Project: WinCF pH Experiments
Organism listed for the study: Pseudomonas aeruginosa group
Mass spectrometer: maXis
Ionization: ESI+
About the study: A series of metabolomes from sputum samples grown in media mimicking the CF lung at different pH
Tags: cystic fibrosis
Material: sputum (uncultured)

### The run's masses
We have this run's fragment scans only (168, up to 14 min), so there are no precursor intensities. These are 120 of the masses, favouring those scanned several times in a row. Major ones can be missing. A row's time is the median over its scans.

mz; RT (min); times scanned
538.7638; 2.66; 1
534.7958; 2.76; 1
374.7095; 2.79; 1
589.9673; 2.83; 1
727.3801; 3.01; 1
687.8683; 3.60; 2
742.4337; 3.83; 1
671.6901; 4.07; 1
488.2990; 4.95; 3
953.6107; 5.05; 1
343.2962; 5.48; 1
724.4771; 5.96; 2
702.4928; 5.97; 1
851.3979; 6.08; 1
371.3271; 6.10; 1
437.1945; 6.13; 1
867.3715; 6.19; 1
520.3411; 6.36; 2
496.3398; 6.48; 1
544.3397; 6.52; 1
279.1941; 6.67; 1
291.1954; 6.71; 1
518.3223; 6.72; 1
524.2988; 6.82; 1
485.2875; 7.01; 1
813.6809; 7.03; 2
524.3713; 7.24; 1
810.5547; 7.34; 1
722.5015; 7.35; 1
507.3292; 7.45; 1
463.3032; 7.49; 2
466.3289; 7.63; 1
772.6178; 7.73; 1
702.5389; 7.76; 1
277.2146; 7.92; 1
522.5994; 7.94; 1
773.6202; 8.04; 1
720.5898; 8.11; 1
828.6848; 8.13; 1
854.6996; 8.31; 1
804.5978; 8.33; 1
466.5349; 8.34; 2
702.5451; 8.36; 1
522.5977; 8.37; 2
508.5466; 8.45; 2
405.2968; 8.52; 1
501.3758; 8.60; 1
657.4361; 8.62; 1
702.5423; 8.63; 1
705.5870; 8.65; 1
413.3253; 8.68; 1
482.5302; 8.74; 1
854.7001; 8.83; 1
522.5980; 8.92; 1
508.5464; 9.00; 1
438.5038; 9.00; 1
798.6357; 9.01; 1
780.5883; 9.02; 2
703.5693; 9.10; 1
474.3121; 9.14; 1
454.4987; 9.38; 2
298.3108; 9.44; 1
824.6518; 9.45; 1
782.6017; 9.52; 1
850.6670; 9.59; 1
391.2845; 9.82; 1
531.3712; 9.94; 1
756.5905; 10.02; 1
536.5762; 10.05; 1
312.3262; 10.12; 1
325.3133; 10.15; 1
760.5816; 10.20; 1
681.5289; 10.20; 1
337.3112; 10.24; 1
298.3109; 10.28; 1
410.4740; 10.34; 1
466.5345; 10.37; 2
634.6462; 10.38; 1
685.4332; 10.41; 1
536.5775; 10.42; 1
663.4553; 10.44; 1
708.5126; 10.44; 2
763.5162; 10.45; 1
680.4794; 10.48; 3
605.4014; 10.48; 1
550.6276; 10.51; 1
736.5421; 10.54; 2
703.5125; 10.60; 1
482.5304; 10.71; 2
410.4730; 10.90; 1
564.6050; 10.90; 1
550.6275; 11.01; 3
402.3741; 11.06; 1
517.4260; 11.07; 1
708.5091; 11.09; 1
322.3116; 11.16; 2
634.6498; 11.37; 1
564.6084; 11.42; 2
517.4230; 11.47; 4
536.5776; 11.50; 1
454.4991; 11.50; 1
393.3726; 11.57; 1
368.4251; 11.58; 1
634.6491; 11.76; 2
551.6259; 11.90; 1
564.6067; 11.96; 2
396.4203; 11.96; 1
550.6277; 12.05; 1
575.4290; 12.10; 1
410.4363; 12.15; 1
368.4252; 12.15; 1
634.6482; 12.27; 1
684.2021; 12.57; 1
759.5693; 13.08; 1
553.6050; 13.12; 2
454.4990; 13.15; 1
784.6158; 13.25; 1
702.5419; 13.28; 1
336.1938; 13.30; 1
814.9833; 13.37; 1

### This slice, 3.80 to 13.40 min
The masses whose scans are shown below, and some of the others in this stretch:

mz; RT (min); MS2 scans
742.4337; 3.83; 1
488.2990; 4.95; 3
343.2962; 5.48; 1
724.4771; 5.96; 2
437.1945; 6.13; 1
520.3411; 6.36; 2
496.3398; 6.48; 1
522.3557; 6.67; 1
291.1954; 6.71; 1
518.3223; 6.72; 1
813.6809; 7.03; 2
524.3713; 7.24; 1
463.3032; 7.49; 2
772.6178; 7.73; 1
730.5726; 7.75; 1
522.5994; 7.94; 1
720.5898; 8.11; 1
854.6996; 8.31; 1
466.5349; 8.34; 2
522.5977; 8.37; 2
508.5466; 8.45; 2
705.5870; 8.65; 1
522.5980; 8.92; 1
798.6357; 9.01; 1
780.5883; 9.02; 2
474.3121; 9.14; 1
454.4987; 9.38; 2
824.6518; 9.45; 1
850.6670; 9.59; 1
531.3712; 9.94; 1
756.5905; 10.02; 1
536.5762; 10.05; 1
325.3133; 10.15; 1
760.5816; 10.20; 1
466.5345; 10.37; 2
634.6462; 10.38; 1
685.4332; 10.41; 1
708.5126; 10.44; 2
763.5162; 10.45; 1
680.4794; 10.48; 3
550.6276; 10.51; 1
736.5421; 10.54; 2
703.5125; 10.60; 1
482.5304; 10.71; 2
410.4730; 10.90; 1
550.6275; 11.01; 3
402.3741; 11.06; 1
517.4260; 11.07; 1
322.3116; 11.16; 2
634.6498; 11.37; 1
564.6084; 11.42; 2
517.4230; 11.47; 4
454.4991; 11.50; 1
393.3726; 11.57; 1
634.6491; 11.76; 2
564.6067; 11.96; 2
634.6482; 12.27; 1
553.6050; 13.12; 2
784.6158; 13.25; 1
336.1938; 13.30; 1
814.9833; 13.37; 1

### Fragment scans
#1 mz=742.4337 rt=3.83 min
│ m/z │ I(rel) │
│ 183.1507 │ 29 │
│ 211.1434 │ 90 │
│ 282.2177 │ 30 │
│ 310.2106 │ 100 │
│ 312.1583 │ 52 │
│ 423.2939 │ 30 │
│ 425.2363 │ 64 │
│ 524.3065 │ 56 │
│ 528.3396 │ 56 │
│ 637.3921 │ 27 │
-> Assigned product ions: 637.3921 C31H53N6O8+, 282.2177 C15H28N3O2+, 211.1434 C11H19N2O2+. C34H60N7O11+; most likely C34H59N7O11 as [M+H]+. No structure assigned.

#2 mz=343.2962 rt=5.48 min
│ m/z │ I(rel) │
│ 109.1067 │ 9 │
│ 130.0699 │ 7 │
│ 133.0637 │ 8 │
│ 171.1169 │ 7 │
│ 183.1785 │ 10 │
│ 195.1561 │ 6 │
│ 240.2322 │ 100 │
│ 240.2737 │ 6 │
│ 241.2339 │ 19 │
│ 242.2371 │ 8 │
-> Peaks explained: 240.2322 C15H30NO+, 133.0637 C9H9O+. The ion is C19H39N2O3+. Likely class: Carboxylic acids and derivatives.

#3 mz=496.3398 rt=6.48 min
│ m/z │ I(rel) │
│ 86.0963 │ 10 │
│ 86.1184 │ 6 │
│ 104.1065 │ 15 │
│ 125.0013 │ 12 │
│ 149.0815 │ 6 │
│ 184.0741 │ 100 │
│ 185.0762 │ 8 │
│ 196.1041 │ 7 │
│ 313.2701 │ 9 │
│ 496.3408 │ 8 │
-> Fragment formulas: 104.1065 C5H14NO+, 86.0963 C5H12N+. Level 3: LPC 16:0 | C24H50NO7P | [M+H]+.

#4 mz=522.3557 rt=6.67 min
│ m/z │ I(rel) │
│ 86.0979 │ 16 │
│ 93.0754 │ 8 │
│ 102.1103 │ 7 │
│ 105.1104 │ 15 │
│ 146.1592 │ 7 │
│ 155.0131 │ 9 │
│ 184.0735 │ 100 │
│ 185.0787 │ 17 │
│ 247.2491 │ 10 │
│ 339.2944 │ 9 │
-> Lipid: LPC 18:1 (C26H52NO7P, [M+H]+).

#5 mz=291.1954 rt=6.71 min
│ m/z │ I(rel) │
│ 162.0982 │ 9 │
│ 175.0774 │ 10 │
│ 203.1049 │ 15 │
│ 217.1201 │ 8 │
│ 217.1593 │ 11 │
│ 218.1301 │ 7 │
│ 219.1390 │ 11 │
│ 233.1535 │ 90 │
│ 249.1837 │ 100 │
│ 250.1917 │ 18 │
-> Assigned product ions: 249.1837 C16H25O2+, 233.1535 C15H21O2+, 217.1593 C15H21O+. The ion is C18H27O3+.
Candidates, with the chance of each: COC(=O)CC(O)c1cc(C(C)(C)C)c(O)c(C(C)(C)C)c1 as [M+H-H2O]+, p=8%; 1-(3,5-ditert-butyl-4-hydroxyphenyl)butane-1,3-dione, CC(=O)CC(=O)c1cc(C(C)(C)C)c(O)c(C(C)(C)C)c1 as [M+H]+, p=5%; not listed, p=87%

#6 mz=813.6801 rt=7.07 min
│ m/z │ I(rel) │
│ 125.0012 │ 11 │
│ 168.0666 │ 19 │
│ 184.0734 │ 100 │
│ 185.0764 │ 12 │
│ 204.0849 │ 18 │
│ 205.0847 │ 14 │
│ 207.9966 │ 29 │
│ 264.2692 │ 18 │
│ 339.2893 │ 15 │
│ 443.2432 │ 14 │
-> Fragment formulas: 339.2893 C21H39O3+, 264.2692 C18H34N+, 205.0847 C12H13O3+. Tentative composition C47H94N2O6P+.

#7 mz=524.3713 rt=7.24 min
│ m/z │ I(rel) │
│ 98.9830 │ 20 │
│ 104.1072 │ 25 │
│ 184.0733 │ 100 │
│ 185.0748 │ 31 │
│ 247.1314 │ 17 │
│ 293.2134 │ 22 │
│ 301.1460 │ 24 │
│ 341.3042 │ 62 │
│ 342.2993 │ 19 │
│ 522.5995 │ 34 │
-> Fragment formulas: 342.2993 C20H40NO3+, 341.3042 C21H41O3+, 104.1072 C5H14NO+, 98.9830 H4O4P+. Lipid: LPC 18:0 (C26H54NO7P, [M+H]+).

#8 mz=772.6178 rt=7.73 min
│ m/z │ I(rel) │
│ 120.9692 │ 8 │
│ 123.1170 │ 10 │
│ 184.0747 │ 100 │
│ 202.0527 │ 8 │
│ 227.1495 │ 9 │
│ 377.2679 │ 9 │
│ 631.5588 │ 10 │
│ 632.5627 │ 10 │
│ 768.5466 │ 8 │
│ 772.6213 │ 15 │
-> Assigned product ions: 632.5627 C40H74NO4+, 123.1170 C9H15+. Lipid: PC O-36:2 (C44H86NO7P, [M+H]+). Only the total of carbons and double bonds is known.

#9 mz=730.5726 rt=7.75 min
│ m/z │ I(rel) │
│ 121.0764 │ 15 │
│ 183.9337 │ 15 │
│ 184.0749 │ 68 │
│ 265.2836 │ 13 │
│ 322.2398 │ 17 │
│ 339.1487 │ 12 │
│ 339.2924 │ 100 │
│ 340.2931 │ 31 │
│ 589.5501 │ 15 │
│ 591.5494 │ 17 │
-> Tentative composition C41H81NO7P+.

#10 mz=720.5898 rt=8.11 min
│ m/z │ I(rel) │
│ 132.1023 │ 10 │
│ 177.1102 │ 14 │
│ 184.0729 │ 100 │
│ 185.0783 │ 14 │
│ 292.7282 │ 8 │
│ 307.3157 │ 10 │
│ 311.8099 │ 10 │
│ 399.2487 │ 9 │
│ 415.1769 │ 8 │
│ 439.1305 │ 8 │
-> Assigned ions: 399.2487 C18H40O7P+, 132.1023 C6H14NO2+. Lipid: PC O-32:0 (C40H82NO7P, [M+H]+).

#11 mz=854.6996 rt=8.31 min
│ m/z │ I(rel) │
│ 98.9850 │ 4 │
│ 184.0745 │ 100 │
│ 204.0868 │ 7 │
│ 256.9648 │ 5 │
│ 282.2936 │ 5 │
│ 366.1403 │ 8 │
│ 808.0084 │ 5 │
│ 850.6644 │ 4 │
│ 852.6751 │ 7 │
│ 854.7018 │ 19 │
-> Lipid: PC O-42:3 (C50H96NO7P, [M+H]+).

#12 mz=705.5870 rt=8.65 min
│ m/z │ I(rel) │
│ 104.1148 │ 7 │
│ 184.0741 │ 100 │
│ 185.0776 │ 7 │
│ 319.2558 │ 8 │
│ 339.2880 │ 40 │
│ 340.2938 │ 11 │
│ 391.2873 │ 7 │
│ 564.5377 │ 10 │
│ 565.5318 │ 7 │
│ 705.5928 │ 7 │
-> Fragments: 565.5318 C35H69N2O3+, 339.2880 C21H39O3+. SM 34:0;O2, C39H81N2O6P, [M+H]+; sphingomyelin by its class-specific fragments.

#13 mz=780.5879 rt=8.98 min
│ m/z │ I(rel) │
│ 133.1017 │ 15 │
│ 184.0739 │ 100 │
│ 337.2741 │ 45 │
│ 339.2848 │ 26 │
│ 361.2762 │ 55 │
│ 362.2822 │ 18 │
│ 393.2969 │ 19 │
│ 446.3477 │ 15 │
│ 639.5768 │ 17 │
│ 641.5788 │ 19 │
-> Fragments: 393.2969 C24H41O4+, 337.2741 C21H37O3+, 133.1017 C10H13+. Tentative composition C45H83NO7P+. Likely class: Glycerophospholipids.

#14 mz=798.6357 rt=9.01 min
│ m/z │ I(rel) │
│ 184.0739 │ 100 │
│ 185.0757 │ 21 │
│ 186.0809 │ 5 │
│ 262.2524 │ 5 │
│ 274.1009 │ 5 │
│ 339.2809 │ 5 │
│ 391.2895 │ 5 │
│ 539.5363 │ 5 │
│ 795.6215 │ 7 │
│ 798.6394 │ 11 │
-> Fragment formulas: 539.5363 C35H71O3+, 262.2524 C18H32N+. ether phosphatidylcholine; PC O-38:3; C46H88NO7P; [M+H]+.

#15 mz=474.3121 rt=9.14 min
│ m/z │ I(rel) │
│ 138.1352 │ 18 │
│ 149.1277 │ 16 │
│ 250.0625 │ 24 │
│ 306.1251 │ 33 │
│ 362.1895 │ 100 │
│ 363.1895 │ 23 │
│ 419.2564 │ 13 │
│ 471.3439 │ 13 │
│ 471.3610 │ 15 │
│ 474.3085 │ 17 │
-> Small ions: 149.1277 C6H17N2O2+. No confident formula. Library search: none.

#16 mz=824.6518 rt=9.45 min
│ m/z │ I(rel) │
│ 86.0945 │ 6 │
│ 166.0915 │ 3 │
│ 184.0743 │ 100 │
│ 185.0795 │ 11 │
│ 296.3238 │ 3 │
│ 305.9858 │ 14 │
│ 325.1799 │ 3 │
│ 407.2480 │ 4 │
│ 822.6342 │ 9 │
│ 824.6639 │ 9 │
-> Level 3: PC O-40:4 | C48H90NO7P | [M+H]+.

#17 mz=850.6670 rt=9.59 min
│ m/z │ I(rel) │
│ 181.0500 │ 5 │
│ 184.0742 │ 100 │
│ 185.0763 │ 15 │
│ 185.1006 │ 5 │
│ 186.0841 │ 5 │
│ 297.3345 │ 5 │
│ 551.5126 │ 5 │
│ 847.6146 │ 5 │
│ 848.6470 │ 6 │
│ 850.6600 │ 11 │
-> [M+H]+ of PC O-42:5, C50H92NO7P (rule-based lipid annotation).

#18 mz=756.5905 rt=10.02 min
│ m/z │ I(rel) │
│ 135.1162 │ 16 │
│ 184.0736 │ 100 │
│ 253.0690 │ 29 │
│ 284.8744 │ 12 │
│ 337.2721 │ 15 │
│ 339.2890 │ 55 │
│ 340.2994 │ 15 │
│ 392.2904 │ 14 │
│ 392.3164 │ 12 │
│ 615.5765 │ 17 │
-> Fragment formulas: 339.2890 C21H39O3+, 337.2721 C21H37O3+, 135.1162 C10H15+. Tentative composition C43H83NO7P+.

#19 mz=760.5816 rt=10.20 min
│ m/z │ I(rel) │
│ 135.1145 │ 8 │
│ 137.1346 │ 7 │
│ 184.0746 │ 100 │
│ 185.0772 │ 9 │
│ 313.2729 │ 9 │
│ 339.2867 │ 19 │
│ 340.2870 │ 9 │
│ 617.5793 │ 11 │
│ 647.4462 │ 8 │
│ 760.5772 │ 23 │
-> Fragments: 339.2867 C21H39O3+, 313.2729 C19H37O3+. Fragments are those of a phosphatidylcholine. Mass fits PC 34:1, C42H82NO8P, as [M+H]+.

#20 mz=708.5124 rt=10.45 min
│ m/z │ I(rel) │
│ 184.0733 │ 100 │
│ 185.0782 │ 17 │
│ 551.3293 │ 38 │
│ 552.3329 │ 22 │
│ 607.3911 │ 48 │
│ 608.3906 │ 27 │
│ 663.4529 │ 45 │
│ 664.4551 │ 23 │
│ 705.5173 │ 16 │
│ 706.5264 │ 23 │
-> Mass differences fit C2H7N to 663.4529. No confident formula. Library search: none.

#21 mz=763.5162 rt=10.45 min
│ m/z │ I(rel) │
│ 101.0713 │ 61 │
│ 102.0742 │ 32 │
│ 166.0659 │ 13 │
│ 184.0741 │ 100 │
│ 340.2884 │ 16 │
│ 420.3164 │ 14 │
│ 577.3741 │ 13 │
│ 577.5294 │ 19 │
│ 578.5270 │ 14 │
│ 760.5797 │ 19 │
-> Small ions: 101.0713 C4H9N2O+. No confident formula. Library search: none.

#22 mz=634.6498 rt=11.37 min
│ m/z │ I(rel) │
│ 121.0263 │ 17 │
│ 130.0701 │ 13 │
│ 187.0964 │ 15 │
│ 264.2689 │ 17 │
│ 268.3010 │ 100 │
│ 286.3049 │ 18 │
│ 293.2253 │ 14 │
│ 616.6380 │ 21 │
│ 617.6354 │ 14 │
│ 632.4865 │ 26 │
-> Mass differences fit H2O to 616.6380. Tentative composition C42H84NO2+. Much of the strong signal is not assigned to this ion.

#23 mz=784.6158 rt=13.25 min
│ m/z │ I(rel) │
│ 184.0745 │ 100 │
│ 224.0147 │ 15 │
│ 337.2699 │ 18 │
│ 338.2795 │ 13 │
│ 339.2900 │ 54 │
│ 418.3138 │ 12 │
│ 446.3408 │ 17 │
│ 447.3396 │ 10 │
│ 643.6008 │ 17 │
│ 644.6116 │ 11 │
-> No confident formula. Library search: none.

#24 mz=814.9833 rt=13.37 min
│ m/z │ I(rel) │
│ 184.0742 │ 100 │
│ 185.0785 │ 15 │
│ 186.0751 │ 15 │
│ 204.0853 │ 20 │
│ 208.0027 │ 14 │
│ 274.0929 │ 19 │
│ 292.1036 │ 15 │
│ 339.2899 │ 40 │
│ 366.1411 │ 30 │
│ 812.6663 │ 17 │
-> No confident formula. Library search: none.

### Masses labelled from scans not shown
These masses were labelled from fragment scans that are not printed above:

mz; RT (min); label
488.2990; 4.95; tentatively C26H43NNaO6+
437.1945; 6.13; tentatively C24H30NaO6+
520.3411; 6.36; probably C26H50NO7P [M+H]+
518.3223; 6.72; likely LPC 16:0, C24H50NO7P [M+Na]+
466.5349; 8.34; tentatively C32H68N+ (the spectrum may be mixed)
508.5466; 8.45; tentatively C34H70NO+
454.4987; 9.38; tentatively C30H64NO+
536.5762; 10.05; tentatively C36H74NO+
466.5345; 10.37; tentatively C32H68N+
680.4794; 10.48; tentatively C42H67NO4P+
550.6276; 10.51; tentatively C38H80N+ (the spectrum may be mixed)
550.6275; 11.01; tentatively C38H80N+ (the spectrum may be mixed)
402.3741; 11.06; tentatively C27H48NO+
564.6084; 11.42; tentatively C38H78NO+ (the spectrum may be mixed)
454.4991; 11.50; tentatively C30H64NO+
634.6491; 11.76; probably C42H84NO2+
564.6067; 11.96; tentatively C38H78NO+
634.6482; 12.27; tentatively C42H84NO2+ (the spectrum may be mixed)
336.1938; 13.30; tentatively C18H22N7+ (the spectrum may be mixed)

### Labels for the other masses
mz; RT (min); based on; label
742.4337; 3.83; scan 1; probably C34H59N7O11 [M+H]+
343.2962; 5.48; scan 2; C19H39N2O3+
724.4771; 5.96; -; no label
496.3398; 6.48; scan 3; LPC 16:0, C24H50NO7P [M+H]+
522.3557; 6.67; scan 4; LPC 18:1, C26H52NO7P [M+H]+
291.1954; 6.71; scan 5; C18H27O3+
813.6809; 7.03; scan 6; tentatively C47H94N2O6P+
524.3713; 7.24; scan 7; LPC 18:0, C26H54NO7P [M+H]+
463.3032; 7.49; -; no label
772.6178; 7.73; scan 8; PC O-36:2, C44H86NO7P [M+H]+
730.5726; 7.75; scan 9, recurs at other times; tentatively C41H81NO7P+ (perhaps background, or a peak's tail)
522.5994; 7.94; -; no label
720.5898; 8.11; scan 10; PC O-32:0, C40H82NO7P [M+H]+
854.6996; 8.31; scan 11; PC O-42:3, C50H96NO7P [M+H]+
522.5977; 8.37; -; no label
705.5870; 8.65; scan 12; SM 34:0;O2, C39H81N2O6P [M+H]+
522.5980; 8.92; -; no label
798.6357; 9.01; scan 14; PC O-38:3, C46H88NO7P [M+H]+
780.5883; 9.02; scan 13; tentatively C45H83NO7P+
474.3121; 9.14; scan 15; no label
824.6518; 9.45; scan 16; PC O-40:4, C48H90NO7P [M+H]+
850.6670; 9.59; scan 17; PC O-42:5, C50H92NO7P [M+H]+
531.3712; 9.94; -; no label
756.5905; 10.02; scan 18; tentatively C43H83NO7P+
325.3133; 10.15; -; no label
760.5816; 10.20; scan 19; PC 34:1, C42H82NO8P [M+H]+
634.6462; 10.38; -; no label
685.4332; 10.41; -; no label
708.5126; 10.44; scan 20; no label
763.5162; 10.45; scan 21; no label
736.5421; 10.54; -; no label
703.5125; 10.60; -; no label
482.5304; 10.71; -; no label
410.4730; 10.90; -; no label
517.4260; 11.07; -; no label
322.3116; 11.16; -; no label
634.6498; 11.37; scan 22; tentatively C42H84NO2+ (the spectrum may be mixed)
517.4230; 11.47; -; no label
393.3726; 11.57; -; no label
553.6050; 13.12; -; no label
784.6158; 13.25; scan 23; no label
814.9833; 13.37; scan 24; no label